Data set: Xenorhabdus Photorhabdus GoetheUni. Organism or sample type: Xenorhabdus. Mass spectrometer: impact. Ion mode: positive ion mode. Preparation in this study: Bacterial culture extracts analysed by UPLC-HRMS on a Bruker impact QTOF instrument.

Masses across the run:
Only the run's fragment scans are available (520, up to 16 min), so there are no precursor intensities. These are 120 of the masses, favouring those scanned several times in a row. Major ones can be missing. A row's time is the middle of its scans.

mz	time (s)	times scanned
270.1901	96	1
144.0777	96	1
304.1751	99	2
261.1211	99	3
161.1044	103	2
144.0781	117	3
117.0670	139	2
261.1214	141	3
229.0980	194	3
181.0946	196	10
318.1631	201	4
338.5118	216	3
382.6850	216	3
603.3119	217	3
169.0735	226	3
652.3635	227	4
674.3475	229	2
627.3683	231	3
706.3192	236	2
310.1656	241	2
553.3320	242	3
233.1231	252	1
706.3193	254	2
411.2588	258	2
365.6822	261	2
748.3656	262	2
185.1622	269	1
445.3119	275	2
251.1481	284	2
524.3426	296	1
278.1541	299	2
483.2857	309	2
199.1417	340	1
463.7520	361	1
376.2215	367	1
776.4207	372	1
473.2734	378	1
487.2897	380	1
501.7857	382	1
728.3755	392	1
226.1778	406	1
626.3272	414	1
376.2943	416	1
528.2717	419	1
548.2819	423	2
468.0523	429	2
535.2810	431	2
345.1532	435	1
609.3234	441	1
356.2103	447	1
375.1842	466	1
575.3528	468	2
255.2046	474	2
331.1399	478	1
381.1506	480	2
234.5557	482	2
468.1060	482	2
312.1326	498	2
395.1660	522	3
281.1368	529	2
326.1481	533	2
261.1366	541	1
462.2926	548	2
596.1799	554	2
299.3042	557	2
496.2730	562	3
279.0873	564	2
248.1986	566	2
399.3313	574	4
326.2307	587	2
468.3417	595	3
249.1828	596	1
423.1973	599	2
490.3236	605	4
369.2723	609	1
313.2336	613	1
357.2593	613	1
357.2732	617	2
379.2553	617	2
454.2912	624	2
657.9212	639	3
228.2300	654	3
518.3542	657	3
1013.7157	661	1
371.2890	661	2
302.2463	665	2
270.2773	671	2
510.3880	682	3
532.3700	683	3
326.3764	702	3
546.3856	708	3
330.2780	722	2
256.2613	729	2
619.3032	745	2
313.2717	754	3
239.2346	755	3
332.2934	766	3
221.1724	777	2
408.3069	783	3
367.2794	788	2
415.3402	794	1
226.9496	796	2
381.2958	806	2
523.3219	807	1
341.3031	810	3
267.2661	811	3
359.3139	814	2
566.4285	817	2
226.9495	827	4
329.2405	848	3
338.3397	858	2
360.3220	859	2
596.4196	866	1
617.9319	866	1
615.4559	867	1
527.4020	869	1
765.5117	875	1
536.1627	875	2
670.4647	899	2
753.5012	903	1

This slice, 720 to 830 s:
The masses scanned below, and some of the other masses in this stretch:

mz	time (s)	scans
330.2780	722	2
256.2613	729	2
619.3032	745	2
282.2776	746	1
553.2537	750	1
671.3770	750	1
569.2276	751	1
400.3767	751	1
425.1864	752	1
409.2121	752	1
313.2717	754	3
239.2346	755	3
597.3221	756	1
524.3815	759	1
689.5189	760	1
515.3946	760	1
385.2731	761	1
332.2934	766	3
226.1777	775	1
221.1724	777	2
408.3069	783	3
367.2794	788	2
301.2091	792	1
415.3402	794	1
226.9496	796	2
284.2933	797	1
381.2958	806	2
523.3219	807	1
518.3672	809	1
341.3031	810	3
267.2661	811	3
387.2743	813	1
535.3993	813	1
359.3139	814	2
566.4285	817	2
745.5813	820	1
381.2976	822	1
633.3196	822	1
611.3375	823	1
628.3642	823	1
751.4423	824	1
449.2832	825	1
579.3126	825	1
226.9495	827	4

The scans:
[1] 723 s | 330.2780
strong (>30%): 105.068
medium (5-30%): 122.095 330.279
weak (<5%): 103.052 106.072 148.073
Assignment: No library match. Candidate ion formulas, none certain: C22H36NO+ 0.89. If C22H36NO+: assigned product ions: 122.095 C8H12N+, 105.068 C8H9+.

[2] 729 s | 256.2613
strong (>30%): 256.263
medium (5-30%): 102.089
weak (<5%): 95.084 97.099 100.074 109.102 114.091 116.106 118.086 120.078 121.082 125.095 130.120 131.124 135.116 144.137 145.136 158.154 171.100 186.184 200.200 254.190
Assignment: Best ion formula, uncertain: C16H34NO+. This scan alone may not settle the call.

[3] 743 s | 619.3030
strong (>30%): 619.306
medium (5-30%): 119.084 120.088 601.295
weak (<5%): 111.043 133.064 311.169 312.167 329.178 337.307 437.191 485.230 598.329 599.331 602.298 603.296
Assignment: C35H41F2N4O4+ fits the precursor's mass; [M+H]+ of C35H40F2N4O4. Structure not assigned.
Assigned peaks:
  m/z 619.306 C35H41F2N4O4+ (precursor)
  m/z 601.295 C35H39F2N4O3+ (loss of H2O)
  m/z 311.169 C14H23N4O4+
  m/z 133.064 C9H9O+
  m/z 119.084 C9H11+

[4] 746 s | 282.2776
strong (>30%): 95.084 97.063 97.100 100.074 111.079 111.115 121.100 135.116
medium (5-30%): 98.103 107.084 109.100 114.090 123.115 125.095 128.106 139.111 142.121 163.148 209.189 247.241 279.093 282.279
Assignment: The ion is C18H36NO+.
Assigned peaks:
  m/z 282.279 C18H36NO+ (precursor)
  m/z 247.241 C18H31+ (loss of H2O + NH3)
  m/z 209.189 C14H25O+ (loss of C4H11N)
  m/z 142.121 C8H16NO+
  m/z 139.111 C9H15O+
  m/z 135.116 C10H15+
  m/z 128.106 C7H14NO+
  m/z 125.095 C8H13O+
  m/z 123.115 C9H15+
  m/z 121.100 C9H13+
  m/z 114.090 C6H12NO+
  m/z 111.115 C8H15+
  m/z 111.079 C7H11O+
  m/z 109.100 C8H13+
  m/z 107.084 C8H11+
  m/z 100.074 C5H10NO+
  m/z 97.100 C7H13+
  m/z 97.063 C6H9O+
  m/z 95.084 C7H11+

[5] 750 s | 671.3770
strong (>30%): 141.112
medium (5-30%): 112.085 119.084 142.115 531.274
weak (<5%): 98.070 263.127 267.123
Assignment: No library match. No formula scored well. Low-mass fragments fit 119.084 C9H11+, 112.085 C5H10N3+.

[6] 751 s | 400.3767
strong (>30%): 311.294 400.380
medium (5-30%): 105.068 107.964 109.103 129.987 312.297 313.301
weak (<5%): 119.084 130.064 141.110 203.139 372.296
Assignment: Best ion formula, uncertain: C24H50NO3+.

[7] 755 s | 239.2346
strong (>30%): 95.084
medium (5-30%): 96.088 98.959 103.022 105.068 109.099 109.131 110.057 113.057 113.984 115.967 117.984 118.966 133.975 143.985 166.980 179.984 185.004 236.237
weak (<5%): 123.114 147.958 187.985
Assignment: Ion C16H31O+, likely [M+H]+ of C16H30O; structure open. This scan alone may not settle the call.
Candidates for C16H30O [M+H]+, with the chance of each:
  Muscone, CC1CCCCCCCCCCCCC(=O)C1, p=23%
  not listed, p=77%
Assigned peaks:
  m/z 95.084 C7H11+

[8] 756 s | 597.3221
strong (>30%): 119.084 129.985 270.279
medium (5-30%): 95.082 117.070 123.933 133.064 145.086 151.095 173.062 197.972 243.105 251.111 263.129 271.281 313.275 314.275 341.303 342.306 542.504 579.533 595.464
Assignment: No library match. No formula scored well. Low-mass fragments fit 119.084 C9H11+, 117.070 C9H9+.

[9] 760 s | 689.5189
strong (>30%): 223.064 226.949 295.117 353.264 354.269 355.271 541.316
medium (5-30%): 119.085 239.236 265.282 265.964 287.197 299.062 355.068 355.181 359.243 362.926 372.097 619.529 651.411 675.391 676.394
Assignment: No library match. No formula scored well. Low-mass fragments fit 119.085 C9H11+.

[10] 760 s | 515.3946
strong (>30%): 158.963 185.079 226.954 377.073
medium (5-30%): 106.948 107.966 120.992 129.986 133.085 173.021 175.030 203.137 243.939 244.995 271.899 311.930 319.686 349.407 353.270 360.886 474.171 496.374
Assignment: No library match. No formula scored well. Low-mass fragments fit 133.085 C6H13O3+.

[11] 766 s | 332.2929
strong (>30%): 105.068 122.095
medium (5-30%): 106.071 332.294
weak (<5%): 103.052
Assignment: Ion C22H38NO+, likely [M+H]+ of C22H37NO; structure open. Likely class: Fatty Acyls.
Assigned peaks:
  m/z 332.294 C22H38NO+ (precursor)
  m/z 122.095 C8H12N+
  m/z 105.068 C8H9+

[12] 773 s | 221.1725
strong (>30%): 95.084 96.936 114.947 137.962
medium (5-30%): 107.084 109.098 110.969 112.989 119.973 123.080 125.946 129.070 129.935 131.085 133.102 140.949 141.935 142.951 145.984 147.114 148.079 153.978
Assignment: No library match. No formula scored well.

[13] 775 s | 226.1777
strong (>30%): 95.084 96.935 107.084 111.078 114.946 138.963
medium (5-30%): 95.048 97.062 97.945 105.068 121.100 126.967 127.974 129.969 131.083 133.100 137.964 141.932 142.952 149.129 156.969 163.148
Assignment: Best ion formula, uncertain: C13H24NO2+. This scan alone may not settle the call. Some main peaks are unassigned, so the spectrum may be mixed.

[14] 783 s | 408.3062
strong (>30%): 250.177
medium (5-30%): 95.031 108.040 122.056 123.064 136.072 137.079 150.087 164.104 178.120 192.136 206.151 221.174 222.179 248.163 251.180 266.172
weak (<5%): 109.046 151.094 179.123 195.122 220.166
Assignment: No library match. Candidate ion formulas, none certain: C24H42NO4+ 0.32.

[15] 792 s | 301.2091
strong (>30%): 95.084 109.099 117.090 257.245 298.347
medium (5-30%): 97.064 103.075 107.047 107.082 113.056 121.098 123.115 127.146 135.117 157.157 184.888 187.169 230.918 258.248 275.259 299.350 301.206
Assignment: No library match. No formula scored well. Low-mass fragments fit 127.146 C9H19+, 123.115 C9H15+, 117.090 C6H13O2+, 109.099 C8H13+, 103.075 C5H11O2+, 97.064 C6H9O+.

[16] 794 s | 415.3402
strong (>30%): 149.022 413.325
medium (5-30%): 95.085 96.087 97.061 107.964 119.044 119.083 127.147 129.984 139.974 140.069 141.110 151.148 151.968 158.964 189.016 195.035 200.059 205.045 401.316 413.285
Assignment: Best ion formula, uncertain: C24H47O5+. This scan alone may not settle the call. Some main peaks are unassigned, so the spectrum may be mixed.

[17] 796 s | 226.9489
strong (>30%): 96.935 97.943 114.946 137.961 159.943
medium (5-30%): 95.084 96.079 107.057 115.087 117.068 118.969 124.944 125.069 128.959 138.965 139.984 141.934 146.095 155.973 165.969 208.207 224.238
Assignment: Likely salt cluster ion.

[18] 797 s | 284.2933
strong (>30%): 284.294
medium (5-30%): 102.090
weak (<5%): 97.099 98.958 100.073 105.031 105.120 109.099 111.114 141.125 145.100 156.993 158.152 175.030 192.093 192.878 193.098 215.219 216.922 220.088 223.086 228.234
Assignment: The ion is C18H38NO+.

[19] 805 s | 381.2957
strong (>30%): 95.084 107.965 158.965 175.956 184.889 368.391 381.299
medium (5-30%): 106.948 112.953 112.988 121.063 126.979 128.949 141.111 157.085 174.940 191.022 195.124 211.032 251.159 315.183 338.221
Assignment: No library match. No formula scored well. Low-mass fragments fit 95.084 C7H11+.

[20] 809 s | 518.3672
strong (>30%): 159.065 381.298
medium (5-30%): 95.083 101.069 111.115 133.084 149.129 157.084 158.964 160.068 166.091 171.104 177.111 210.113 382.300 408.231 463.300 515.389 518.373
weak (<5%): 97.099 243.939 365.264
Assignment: Best ion formula, uncertain: C27H52NO8+. This scan alone may not settle the call.

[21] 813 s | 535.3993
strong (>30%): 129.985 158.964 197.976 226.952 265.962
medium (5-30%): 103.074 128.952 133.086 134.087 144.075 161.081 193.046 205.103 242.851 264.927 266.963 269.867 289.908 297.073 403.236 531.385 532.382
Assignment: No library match. No formula scored well. Low-mass fragments fit 144.075 C5H10N3O2+.

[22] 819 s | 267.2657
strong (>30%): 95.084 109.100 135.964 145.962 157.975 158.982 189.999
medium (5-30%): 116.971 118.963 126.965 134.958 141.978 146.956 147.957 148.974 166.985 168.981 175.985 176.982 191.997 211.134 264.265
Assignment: Best ion formula, uncertain: C18H35O+. This scan alone may not settle the call. Some main peaks are unassigned, so the spectrum may be mixed.

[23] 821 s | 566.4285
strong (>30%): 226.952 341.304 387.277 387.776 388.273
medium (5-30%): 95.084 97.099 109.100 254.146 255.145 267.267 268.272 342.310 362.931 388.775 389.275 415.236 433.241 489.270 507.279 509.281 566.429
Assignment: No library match. No formula scored well. Low-mass fragments fit 109.100 C8H13+, 97.099 C7H13+, 95.084 C7H11+.

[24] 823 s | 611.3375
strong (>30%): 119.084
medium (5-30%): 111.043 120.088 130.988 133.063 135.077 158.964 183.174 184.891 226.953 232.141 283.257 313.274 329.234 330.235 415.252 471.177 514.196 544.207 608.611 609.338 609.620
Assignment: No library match. No formula scored well. Low-mass fragments fit 119.084 C9H11+.

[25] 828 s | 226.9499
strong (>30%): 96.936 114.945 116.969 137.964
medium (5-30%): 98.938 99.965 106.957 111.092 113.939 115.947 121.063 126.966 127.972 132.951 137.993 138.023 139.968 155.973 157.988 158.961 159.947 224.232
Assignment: Likely salt cluster ion.

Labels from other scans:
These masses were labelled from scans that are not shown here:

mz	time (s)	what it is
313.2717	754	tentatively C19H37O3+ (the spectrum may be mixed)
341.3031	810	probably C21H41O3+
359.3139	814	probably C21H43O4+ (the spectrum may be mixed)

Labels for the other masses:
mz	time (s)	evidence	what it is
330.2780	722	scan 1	unassigned
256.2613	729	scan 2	tentatively C16H34NO+
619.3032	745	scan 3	probably C35H40F2N4O4 [M+H]+
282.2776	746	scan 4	C18H36NO+
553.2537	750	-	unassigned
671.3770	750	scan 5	unassigned
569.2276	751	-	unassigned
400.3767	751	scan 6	tentatively C24H50NO3+
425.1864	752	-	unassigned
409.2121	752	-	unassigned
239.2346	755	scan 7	probably C16H30O [M+H]+
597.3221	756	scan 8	unassigned
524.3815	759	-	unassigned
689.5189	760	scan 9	unassigned
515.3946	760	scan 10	unassigned
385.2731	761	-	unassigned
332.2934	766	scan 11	probably C22H37NO [M+H]+
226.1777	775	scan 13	tentatively C13H24NO2+ (the spectrum may be mixed)
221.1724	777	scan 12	unassigned
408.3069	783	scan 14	unassigned
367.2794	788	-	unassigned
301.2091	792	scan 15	unassigned
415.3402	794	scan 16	tentatively C24H47O5+ (the spectrum may be mixed)
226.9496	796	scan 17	probably a salt cluster ion
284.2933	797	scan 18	probably C18H38NO+
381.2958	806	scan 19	unassigned
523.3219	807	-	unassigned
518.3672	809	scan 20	tentatively C27H52NO8+
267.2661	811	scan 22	tentatively C18H35O+ (the spectrum may be mixed)
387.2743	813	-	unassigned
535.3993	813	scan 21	unassigned
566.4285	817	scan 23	unassigned
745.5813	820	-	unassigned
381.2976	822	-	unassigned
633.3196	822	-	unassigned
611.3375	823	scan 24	unassigned
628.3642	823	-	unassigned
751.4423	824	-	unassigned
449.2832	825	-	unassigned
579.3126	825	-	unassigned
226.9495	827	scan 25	probably a salt cluster ion